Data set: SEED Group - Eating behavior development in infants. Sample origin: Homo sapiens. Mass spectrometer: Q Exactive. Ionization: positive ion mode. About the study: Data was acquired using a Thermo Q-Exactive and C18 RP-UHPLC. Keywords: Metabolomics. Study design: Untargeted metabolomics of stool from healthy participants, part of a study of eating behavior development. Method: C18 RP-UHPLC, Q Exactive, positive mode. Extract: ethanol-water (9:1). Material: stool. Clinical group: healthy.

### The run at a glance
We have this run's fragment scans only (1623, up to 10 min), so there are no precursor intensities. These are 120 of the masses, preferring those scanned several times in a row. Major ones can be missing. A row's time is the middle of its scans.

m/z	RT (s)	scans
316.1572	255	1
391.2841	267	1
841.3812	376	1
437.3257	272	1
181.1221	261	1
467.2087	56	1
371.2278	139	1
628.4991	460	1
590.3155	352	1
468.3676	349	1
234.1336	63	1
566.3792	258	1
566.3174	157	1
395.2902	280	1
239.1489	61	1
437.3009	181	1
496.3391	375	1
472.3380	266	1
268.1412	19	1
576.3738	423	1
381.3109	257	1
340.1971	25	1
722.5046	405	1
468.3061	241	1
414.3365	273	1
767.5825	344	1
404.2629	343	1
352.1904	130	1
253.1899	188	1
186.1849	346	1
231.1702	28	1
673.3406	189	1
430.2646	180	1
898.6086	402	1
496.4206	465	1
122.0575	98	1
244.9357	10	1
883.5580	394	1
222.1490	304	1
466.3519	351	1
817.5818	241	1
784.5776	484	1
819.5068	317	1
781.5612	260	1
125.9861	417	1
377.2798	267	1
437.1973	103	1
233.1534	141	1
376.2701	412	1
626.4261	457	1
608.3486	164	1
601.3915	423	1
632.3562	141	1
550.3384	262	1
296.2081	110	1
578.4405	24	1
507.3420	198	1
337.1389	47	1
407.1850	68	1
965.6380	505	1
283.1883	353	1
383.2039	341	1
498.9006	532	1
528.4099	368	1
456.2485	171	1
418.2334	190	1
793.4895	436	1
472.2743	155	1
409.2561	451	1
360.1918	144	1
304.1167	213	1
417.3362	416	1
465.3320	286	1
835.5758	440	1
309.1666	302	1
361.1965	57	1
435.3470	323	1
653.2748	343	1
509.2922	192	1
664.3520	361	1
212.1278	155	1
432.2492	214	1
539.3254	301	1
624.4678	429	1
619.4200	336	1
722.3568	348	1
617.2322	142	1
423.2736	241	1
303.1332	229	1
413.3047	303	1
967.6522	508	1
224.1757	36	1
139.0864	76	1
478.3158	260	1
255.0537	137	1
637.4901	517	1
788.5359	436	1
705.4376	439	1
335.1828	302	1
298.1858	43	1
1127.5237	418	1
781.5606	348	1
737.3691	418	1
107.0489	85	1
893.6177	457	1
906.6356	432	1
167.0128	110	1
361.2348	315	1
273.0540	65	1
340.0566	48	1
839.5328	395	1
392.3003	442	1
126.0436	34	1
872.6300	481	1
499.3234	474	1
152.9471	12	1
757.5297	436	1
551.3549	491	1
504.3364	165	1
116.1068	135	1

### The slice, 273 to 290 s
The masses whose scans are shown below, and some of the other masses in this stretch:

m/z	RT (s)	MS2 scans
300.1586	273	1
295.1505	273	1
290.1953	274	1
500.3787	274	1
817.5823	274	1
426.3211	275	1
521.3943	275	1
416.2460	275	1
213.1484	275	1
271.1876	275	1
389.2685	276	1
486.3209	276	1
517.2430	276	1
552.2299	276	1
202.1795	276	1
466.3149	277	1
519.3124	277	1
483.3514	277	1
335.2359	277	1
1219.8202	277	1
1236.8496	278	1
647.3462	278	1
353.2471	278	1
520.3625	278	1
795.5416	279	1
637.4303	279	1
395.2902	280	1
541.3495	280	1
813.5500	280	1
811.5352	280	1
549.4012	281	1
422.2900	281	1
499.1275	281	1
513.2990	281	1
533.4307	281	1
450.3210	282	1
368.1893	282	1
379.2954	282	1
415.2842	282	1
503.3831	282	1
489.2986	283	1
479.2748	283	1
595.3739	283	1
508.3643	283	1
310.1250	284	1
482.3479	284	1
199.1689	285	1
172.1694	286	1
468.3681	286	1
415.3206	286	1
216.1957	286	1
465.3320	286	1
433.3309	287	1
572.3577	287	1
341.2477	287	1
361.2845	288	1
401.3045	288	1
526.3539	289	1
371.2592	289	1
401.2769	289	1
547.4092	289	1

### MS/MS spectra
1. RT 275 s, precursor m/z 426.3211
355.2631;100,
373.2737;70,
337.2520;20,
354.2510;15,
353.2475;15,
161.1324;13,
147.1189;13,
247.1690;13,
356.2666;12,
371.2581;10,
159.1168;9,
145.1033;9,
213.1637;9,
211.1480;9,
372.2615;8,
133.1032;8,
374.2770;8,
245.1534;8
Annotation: Ion formula C24H44NO5+; adduct and structure open. Another ion of the same compound would help confirm this.
Fragment ions:
159.1168 C12H15+
161.1324 C12H17+
211.1480 C16H19+
213.1637 C16H21+
337.2520 C24H33O+
355.2631 C24H35O2+
373.2737 C24H37O3+

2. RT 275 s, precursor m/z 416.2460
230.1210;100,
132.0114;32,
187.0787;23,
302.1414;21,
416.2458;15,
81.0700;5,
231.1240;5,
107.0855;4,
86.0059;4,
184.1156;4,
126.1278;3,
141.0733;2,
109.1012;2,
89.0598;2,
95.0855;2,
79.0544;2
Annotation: Ion formula probably C21H38NO5S+. This scan alone may not settle the call.
Fragment ions:
81.0700 C6H9+
132.0114 C4H6NO2S+
187.0787 C9H15O2S+
230.1210 C11H20NO2S+
302.1414 C14H24NO4S+
416.2458 C21H38NO5S+ precursor

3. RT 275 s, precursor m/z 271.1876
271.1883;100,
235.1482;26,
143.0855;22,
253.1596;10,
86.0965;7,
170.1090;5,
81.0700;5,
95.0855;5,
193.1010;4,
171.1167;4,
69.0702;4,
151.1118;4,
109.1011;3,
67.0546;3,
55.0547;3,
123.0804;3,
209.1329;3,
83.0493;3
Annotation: Low-mass fragments fit 86.0965 C5H12N+, 69.0702 C5H9+, 67.0546 C5H7+, 55.0547 C4H7+. Often a marker: 86.0965 (leucine or isoleucine immonium); isomers are possible. Formula: undetermined. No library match.

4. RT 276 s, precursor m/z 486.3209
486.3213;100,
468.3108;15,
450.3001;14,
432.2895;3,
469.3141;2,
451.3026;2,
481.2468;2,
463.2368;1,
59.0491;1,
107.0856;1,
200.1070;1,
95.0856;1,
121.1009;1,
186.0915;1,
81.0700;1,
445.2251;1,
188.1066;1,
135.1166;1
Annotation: Ion formula C29H44NO5+; adduct and structure open.
Fragment ions:
59.0491 C3H7O+
81.0700 C6H9+
95.0856 C7H11+
107.0856 C8H11+
121.1009 C9H13+
186.0915 C12H12NO+
188.1066 C12H14NO+
200.1070 C13H14NO+
432.2895 C29H38NO2+
450.3001 C29H40NO3+
468.3108 C29H42NO4+
486.3213 C29H44NO5+ precursor

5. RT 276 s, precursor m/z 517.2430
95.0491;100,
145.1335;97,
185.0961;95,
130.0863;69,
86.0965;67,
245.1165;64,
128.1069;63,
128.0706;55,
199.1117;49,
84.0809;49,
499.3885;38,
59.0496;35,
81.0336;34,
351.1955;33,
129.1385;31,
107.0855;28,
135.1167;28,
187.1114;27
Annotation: Low-mass fragments fit 145.1335 C7H17N2O+, 135.1167 C10H15+, 130.0863 C6H12NO2+, 129.1385 C7H17N2+, 128.1069 C7H14NO+, 128.0706 C6H10NO2+, 107.0855 C8H11+, 95.0491 C6H7O+, 86.0965 C5H12N+, 84.0809 C5H10N+, 81.0336 C5H5O+, 59.0496 C3H7O+. Often a marker: 86.0965 (leucine or isoleucine immonium), 84.0809 (lysine or pipecolate immonium); isomers are possible. Formula: undetermined. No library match.

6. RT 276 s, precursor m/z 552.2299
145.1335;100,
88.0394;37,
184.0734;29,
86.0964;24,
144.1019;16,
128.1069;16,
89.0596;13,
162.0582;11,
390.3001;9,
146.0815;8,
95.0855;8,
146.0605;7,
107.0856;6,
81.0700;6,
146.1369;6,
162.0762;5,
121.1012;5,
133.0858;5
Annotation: Ion formula probably C24H34N5O10+. The call may need more than this one scan.
Fragment ions:
81.0700 C6H9+
86.0964 C5H12N+
88.0394 C3H6NO2+
89.0596 C4H9O2+
95.0855 C7H11+
107.0856 C8H11+
121.1012 C9H13+
128.1069 C7H14NO+
133.0858 C6H13O3+
144.1019 C7H14NO2+
145.1335 C7H17N2O+
146.0605 C9H8NO+
146.0815 C6H12NO3+
162.0762 C6H12NO4+

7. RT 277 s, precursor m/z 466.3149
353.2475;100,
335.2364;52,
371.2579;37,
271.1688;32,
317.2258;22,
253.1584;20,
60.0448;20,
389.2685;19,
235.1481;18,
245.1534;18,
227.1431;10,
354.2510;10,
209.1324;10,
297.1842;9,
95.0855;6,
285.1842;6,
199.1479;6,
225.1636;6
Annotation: Likely formula C26H40O6 ([M+NH4]+, ion C26H44NO6+). Class: Steroids and steroid derivatives.
Fragment ions:
95.0855 C7H11+
199.1479 C15H19+
209.1324 C16H17+
225.1636 C17H21+
227.1431 C16H19O+
235.1481 C18H19+
245.1534 C16H21O2+
253.1584 C18H21O+
317.2258 C24H29+
335.2364 C24H31O+
353.2475 C24H33O2+
371.2579 C24H35O3+
389.2685 C24H37O4+

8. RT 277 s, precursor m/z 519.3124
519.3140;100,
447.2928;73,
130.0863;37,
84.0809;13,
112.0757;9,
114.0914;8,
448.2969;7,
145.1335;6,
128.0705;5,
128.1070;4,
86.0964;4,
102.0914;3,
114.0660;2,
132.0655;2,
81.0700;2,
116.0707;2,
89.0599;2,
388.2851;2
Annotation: Low-mass fragments fit 145.1335 C7H17N2O+, 130.0863 C6H12NO2+, 128.1070 C7H14NO+, 128.0705 C6H10NO2+, 114.0914 C6H12NO+, 112.0757 C6H10NO+, 84.0809 C5H10N+. Often a marker: 84.0809 (lysine or pipecolate immonium); isomers are possible. Formula: undetermined. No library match.

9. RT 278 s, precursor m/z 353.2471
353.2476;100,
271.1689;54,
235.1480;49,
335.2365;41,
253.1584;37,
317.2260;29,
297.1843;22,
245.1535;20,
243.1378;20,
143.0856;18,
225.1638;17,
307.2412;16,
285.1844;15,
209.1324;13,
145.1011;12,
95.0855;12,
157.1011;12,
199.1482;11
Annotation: Ion formula C24H33O2+; adduct and structure open.
Fragment ions:
95.0855 C7H11+
143.0856 C11H11+
145.1011 C11H13+
157.1011 C12H13+
199.1482 C15H19+
209.1324 C16H17+
225.1638 C17H21+
235.1480 C18H19+
243.1378 C16H19O2+
245.1535 C16H21O2+
253.1584 C18H21O+
271.1689 C18H23O2+
285.1844 C19H25O2+
297.1843 C20H25O2+
307.2412 C23H31+
317.2260 C24H29+
335.2365 C24H31O+
353.2476 C24H33O2+ precursor

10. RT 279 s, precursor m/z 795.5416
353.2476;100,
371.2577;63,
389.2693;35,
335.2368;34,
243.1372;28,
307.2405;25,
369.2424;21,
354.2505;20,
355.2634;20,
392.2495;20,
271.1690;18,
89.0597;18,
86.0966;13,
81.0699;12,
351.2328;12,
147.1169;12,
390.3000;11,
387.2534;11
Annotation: Low-mass fragments fit 147.1169 C11H15+, 89.0597 C4H9O2+, 86.0966 C5H12N+, 81.0699 C6H9+. Often a marker: 89.0597 (polyethylene glycol unit); isomers are possible. Formula: undetermined. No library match.

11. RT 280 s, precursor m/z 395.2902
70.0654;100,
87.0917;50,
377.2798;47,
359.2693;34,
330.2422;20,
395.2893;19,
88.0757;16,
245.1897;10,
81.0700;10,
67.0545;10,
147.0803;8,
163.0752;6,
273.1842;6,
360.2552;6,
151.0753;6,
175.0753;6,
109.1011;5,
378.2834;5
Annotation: Likely formula C22H38N2O4 ([M+H]+, ion C22H39N2O4+).
Fragment ions:
67.0545 C5H7+
70.0654 C4H8N+
81.0700 C6H9+
87.0917 C4H11N2+
88.0757 C4H10NO+
109.1011 C8H13+
147.0803 C10H11O+
151.0753 C9H11O2+
163.0752 C10H11O2+
175.0753 C11H11O2+
245.1897 C17H25O+
330.2422 C21H32NO2+
359.2693 C22H35N2O2+
377.2798 C22H37N2O3+
395.2893 C22H39N2O4+ precursor

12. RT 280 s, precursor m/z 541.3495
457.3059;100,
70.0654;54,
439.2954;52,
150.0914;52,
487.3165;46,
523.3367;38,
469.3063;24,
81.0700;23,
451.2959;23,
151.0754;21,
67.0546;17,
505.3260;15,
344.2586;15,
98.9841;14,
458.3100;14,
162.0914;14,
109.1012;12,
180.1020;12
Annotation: Ion formula probably C28H49N2O8+.
Fragment ions:
67.0546 C5H7+
70.0654 C4H8N+
81.0700 C6H9+
109.1012 C8H13+
150.0914 C9H12NO+
151.0754 C9H11O2+
162.0914 C10H12NO+
180.1020 C10H14NO2+
344.2586 C22H34NO2+
439.2954 C27H39N2O3+
451.2959 C28H39N2O3+
457.3059 C27H41N2O4+
469.3063 C28H41N2O4+
487.3165 C28H43N2O5+
505.3260 C28H45N2O6+
523.3367 C28H47N2O7+

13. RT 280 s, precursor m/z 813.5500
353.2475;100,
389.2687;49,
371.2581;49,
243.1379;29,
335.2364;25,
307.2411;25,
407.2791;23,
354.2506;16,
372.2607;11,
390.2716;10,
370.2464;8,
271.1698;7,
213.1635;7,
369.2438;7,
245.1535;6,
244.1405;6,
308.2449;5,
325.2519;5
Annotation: Ion formula C48H77O10+; adduct and structure open. Class: Steroids and steroid derivatives.
Fragment ions:
213.1635 C16H21+
243.1379 C16H19O2+
245.1535 C16H21O2+
271.1698 C18H23O2+
307.2411 C23H31+
325.2519 C23H33O+
335.2364 C24H31O+
353.2475 C24H33O2+
371.2581 C24H35O3+
389.2687 C24H37O4+
407.2791 C24H39O5+

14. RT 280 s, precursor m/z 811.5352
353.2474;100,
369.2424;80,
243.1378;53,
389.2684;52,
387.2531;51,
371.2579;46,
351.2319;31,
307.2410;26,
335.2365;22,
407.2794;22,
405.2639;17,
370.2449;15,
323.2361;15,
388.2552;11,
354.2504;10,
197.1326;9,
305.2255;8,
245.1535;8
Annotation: Ion formula probably C36H79N2O17+. Another ion of the same compound would help confirm this.
Fragment ions:
197.1326 C15H17+
243.1378 C16H19O2+
245.1535 C16H21O2+
305.2255 C23H29+
307.2410 C23H31+
323.2361 C23H31O+
335.2365 C24H31O+
351.2319 C24H31O2+
353.2474 C24H33O2+
369.2424 C24H33O3+
371.2579 C24H35O3+
387.2531 C24H35O4+
389.2684 C24H37O4+
405.2639 C24H37O5+
407.2794 C24H39O5+

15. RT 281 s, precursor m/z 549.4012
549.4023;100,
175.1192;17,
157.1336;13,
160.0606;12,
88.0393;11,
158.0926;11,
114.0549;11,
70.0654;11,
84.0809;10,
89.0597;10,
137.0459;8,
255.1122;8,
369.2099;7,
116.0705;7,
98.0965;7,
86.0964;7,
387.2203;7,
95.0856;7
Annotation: Likely formula C30H52N4O5 ([M+H]+, ion C30H53N4O5+).
Possible structures for C30H52N4O5 [M+H]+ (probability):
Arg-UDCA, CC(CCC(=O)NC(CCCNC(=N)N)C(=O)O)C1CCC2C3C(O)CC4CC(O)CCC4(C)C3CCC12C 23%
not listed 77%
Fragment ions:
70.0654 C4H8N+
84.0809 C5H10N+
86.0964 C5H12N+
88.0393 C3H6NO2+
95.0856 C7H11+
98.0965 C6H12N+
114.0549 C5H8NO2+
116.0705 C5H10NO2+
137.0459 C5H5N4O+
157.1336 C8H17N2O+
158.0926 C6H12N3O2+
160.0606 C6H10NO4+
175.1192 C6H15N4O2+
255.1122 C15H15N2O2+
549.4023 C30H53N4O5+ precursor

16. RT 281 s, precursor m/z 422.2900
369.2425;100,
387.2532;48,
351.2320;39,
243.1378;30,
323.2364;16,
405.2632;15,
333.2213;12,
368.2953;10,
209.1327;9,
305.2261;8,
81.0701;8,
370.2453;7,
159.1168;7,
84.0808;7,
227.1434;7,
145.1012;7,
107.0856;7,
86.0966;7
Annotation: Ion formula C24H40NO5+; adduct and structure open.
Fragment ions:
81.0701 C6H9+
107.0856 C8H11+
145.1012 C11H13+
159.1168 C12H15+
209.1327 C16H17+
227.1434 C16H19O+
305.2261 C23H29+
323.2364 C23H31O+
333.2213 C24H29O+
351.2320 C24H31O2+
369.2425 C24H33O3+
387.2532 C24H35O4+
405.2632 C24H37O5+

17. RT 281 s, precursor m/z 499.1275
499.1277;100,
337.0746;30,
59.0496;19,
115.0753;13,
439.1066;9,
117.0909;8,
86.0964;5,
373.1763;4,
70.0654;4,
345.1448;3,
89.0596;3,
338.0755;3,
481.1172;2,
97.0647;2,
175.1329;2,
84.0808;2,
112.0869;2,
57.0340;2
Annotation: Losses from the precursor: C2H4O2 to 439.1066, C6H10O5 to 337.0746. Low-mass fragments fit 117.0909 C6H13O2+, 115.0753 C6H11O2+, 112.0869 C5H10N3+, 97.0647 C6H9O+, 89.0596 C4H9O2+, 86.0964 C5H12N+, 84.0808 C5H10N+, 70.0654 C4H8N+, 59.0496 C3H7O+, 57.0340 C3H5O+. Often a marker: 86.0964 (leucine or isoleucine immonium); isomers are possible. Ranked ion formulas (unconfirmed): C23H23N4O7S+, score 0.33. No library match.

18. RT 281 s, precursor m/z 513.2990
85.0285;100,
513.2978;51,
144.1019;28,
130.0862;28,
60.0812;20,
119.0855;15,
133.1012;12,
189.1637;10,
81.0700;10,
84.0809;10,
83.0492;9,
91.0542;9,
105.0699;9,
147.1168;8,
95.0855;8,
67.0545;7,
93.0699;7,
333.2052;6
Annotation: Ranked ion formulas (unconfirmed): C26H45N2O6S+, score 0.53. Under C26H45N2O6S+: fragment formulas: 333.2052 C20H29O4+, 189.1637 C14H21+, 147.1168 C11H15+, 144.1019 C7H14NO2+, 133.1012 C10H13+, 130.0862 C6H12NO2+, 119.0855 C9H11+, 105.0699 C8H9+, 95.0855 C7H11+, 93.0699 C7H9+, 91.0542 C7H7+, 85.0285 C4H5O2+, 84.0809 C5H10N+, 83.0492 C5H7O+, 81.0700 C6H9+, 67.0545 C5H7+, 60.0812 C3H10N+. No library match.

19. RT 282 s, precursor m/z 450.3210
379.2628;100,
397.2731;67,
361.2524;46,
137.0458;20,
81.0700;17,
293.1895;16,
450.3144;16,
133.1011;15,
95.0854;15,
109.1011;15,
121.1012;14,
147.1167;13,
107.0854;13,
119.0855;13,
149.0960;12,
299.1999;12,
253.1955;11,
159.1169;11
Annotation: Ion formula C26H44NO5+; adduct and structure open.
Fragment ions:
81.0700 C6H9+
95.0854 C7H11+
107.0854 C8H11+
109.1011 C8H13+
119.0855 C9H11+
121.1012 C9H13+
133.1011 C10H13+
147.1167 C11H15+
149.0960 C10H13O+
159.1169 C12H15+
361.2524 C26H33O+
379.2628 C26H35O2+
397.2731 C26H37O3+

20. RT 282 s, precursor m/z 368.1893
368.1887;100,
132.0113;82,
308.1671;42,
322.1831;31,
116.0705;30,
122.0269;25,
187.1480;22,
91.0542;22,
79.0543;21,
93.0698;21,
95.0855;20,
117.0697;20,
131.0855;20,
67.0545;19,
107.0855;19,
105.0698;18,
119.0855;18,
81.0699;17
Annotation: Likely formula C19H29NO4S ([M+H]+, ion C19H30NO4S+).
Fragment ions:
67.0545 C5H7+
79.0543 C6H7+
81.0699 C6H9+
91.0542 C7H7+
93.0698 C7H9+
95.0855 C7H11+
105.0698 C8H9+
107.0855 C8H11+
116.0705 C5H10NO2+
117.0697 C9H9+
119.0855 C9H11+
122.0269 C3H8NO2S+
131.0855 C10H11+
132.0113 C4H6NO2S+
187.1480 C14H19+
308.1671 C17H26NO2S+
322.1831 C18H28NO2S+
368.1887 C19H30NO4S+ precursor

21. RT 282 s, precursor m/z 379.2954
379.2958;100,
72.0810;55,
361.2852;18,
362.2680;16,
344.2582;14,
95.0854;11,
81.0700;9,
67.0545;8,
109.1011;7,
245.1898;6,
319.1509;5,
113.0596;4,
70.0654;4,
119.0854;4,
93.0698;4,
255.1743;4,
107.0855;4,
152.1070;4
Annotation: Ion formula C22H39N2O3+; adduct and structure open.
Fragment ions:
67.0545 C5H7+
70.0654 C4H8N+
72.0810 C4H10N+
81.0700 C6H9+
93.0698 C7H9+
95.0854 C7H11+
107.0855 C8H11+
109.1011 C8H13+
113.0596 C6H9O2+
119.0854 C9H11+
152.1070 C9H14NO+
245.1898 C17H25O+
344.2582 C22H34NO2+
361.2852 C22H37N2O2+
362.2680 C22H36NO3+
379.2958 C22H39N2O3+ precursor

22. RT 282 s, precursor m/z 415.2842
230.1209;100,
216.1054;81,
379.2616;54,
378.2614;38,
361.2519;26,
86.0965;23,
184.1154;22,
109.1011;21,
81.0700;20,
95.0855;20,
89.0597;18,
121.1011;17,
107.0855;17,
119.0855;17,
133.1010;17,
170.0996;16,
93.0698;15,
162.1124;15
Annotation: Losses from the precursor: 3 H2O to 361.2519. Low-mass fragments fit 162.1124 C7H16NO3+, 133.1010 C10H13+, 121.1011 C9H13+, 119.0855 C9H11+, 109.1011 C8H13+, 107.0855 C8H11+, 95.0855 C7H11+, 93.0698 C7H9+, 89.0597 C4H9O2+, 86.0965 C5H12N+, 81.0700 C6H9+. Often a marker: 89.0597 (polyethylene glycol unit), 86.0965 (leucine or isoleucine immonium); isomers are possible. Formula: undetermined. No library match.

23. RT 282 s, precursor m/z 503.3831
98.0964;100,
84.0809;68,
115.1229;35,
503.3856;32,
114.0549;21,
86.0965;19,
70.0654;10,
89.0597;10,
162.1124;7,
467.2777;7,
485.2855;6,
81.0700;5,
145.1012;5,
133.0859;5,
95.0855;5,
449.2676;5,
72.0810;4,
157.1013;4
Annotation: Ion formula probably C30H51N2O4+.
Fragment ions:
70.0654 C4H8N+
72.0810 C4H10N+
81.0700 C6H9+
84.0809 C5H10N+
86.0965 C5H12N+
95.0855 C7H11+
98.0964 C6H12N+
114.0549 C5H8NO2+
115.1229 C6H15N2+
145.1012 C11H13+
157.1013 C12H13+
162.1124 C7H16NO3+
503.3856 C30H51N2O4+ precursor

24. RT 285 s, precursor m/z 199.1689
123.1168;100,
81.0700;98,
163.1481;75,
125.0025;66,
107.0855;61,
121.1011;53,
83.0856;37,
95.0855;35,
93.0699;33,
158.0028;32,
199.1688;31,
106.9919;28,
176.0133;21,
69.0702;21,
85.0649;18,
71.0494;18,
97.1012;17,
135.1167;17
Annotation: The ion is best explained as C12H23O2+.
Fragment ions:
69.0702 C5H9+
71.0494 C4H7O+
81.0700 C6H9+
83.0856 C6H11+
85.0649 C5H9O+
93.0699 C7H9+
95.0855 C7H11+
97.1012 C7H13+
107.0855 C8H11+
121.1011 C9H13+
123.1168 C9H15+
135.1167 C10H15+
163.1481 C12H19+
199.1688 C12H23O2+ precursor

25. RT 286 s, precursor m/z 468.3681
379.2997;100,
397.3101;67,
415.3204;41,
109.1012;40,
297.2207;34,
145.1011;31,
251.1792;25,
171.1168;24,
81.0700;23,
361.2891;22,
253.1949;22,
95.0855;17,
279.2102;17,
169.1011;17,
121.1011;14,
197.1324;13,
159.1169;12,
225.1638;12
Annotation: Likely formula C27H46O5 ([M+NH4]+, ion C27H50NO5+).
Fragment ions:
81.0700 C6H9+
95.0855 C7H11+
109.1012 C8H13+
121.1011 C9H13+
145.1011 C11H13+
159.1169 C12H15+
169.1011 C13H13+
171.1168 C13H15+
197.1324 C15H17+
225.1638 C17H21+
251.1792 C19H23+
253.1949 C19H25+
379.2997 C27H39O+
397.3101 C27H41O2+
415.3204 C27H43O3+

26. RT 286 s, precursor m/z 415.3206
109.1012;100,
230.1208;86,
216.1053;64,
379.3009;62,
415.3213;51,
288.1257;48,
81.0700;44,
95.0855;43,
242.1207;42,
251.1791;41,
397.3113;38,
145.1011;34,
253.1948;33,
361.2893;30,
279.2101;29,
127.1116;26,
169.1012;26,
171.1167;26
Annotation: Comes out with scan 25, and the two masses fit one molecule, C27H46O5, as [M+NH4]+ there and [M+H-2H2O]+ here. So this ion is probably C27H43O3+.
Fragment ions:
81.0700 C6H9+
95.0855 C7H11+
109.1012 C8H13+
127.1116 C8H15O+
145.1011 C11H13+
169.1012 C13H13+
171.1167 C13H15+
253.1948 C19H25+
361.2893 C27H37+
379.3009 C27H39O+
397.3113 C27H41O2+
415.3213 C27H43O3+ precursor

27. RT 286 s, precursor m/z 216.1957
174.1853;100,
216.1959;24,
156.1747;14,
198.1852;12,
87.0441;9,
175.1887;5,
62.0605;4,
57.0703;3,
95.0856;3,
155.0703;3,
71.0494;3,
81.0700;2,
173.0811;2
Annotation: Ion formula C12H26NO2+; adduct and structure open. Class: Carboxylic acids and derivatives.
Fragment ions:
87.0441 C4H7O2+
156.1747 C10H22N+
174.1853 C10H24NO+
198.1852 C12H24NO+
216.1959 C12H26NO2+ precursor

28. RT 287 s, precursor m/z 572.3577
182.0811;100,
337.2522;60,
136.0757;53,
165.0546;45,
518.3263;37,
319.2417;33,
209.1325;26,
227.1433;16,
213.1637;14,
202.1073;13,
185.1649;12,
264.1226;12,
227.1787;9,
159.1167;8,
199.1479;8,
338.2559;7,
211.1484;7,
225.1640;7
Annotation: Putatively Tyr-CA (C33H49NO7, [M+H]+): CC(CCC(=O)NC(Cc1ccc(O)cc1)C(=O)O)C1CCC2C3C(O)CC4CC(O)CCC4(C)C3CC(O)C12C.
Fragment ions:
136.0757 C8H10NO+ tyrosine immonium
159.1167 C12H15+
165.0546 C9H9O3+
182.0811 C9H12NO3+
199.1479 C15H19+
209.1325 C16H17+
211.1484 C16H19+
213.1637 C16H21+
225.1640 C17H21+
227.1433 C16H19O+
227.1787 C17H23+
264.1226 C14H18NO4+
319.2417 C24H31+
337.2522 C24H33O+
518.3263 C33H44NO4+

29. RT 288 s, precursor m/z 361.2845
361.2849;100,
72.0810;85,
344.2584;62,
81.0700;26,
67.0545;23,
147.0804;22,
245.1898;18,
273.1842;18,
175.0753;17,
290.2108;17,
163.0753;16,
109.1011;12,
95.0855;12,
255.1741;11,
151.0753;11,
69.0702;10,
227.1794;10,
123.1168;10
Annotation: Ion formula C22H37N2O2+; adduct and structure open.
Fragment ions:
67.0545 C5H7+
69.0702 C5H9+
72.0810 C4H10N+
81.0700 C6H9+
95.0855 C7H11+
109.1011 C8H13+
123.1168 C9H15+
147.0804 C10H11O+
151.0753 C9H11O2+
163.0753 C10H11O2+
175.0753 C11H11O2+
227.1794 C17H23+
245.1898 C17H25O+
273.1842 C18H25O2+
290.2108 C18H28NO2+
344.2584 C22H34NO2+
361.2849 C22H37N2O2+ precursor

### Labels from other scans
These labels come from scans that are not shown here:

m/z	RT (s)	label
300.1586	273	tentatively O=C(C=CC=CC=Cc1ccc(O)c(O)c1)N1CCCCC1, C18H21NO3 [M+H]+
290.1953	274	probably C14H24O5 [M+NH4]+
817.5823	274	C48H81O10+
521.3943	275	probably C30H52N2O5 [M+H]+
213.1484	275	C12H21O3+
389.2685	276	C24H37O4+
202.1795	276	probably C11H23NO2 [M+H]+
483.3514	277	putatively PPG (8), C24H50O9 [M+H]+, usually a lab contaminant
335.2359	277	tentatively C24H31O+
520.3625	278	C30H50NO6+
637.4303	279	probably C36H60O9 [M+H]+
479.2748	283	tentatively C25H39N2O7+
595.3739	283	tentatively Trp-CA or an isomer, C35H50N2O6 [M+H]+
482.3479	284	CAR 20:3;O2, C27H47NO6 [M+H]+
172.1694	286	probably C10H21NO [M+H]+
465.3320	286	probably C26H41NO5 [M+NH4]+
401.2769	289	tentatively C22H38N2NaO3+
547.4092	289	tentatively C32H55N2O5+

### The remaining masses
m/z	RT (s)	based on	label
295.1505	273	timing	probably [M+Na]+ of the molecule that gives 290.1953 (C14H24O5)
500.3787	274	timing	probably [M+NH4]+ of the molecule that gives 483.3514 (putatively PPG (8)), usually a lab contaminant
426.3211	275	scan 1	probably C24H44NO5+
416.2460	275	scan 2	tentatively C21H38NO5S+
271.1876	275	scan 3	unknown
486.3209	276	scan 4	C29H44NO5+
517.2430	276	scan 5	unknown
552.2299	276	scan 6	tentatively C24H34N5O10+
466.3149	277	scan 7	probably C26H40O6 [M+NH4]+
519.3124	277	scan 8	unknown
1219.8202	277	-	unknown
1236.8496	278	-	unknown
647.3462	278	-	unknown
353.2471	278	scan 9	C24H33O2+
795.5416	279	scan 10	unknown
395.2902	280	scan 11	probably C22H38N2O4 [M+H]+
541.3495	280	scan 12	tentatively C28H49N2O8+
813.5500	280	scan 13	C48H77O10+
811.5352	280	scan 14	tentatively C36H79N2O17+
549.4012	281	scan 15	probably C30H52N4O5 [M+H]+
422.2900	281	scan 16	C24H40NO5+
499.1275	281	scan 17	unknown
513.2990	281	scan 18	unknown
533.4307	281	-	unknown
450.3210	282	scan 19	C26H44NO5+
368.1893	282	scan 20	probably C19H29NO4S [M+H]+
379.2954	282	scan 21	C22H39N2O3+
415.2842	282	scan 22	unknown
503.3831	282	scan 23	tentatively C30H51N2O4+
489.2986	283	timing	probably [M+K]+ of the molecule that gives 468.3681 (C27H46O5)
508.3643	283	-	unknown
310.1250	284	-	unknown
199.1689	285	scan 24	C12H23O2+
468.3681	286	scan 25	probably C27H46O5 [M+NH4]+
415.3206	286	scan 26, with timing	probably [M+H-2H2O]+ of the molecule that gives 468.3681 (C27H46O5)
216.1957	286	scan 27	C12H26NO2+
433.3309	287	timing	probably [M+H-H2O]+ of the molecule that gives 468.3681 (C27H46O5)
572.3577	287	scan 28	putatively Tyr-CA, C33H49NO7 [M+H]+
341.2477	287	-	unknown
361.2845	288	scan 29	C22H37N2O2+
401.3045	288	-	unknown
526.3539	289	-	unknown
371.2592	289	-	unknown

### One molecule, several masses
- At 274 s, 2 masses probably come from one molecule, C14H24O5: 290.1953 [M+NH4]+ and 295.1505 [M+Na]+.
- At 277 s, 2 masses probably come from one molecule, putatively PPG (8) (C24H50O9), usually a lab contaminant: 483.3514 [M+H]+ and 500.3787 [M+NH4]+.
- At 286 s, 4 masses probably come from one molecule, C27H46O5: 468.3681 [M+NH4]+, 489.2986 [M+K]+, 433.3309 [M+H-H2O]+ and 415.3206 [M+H-2H2O]+.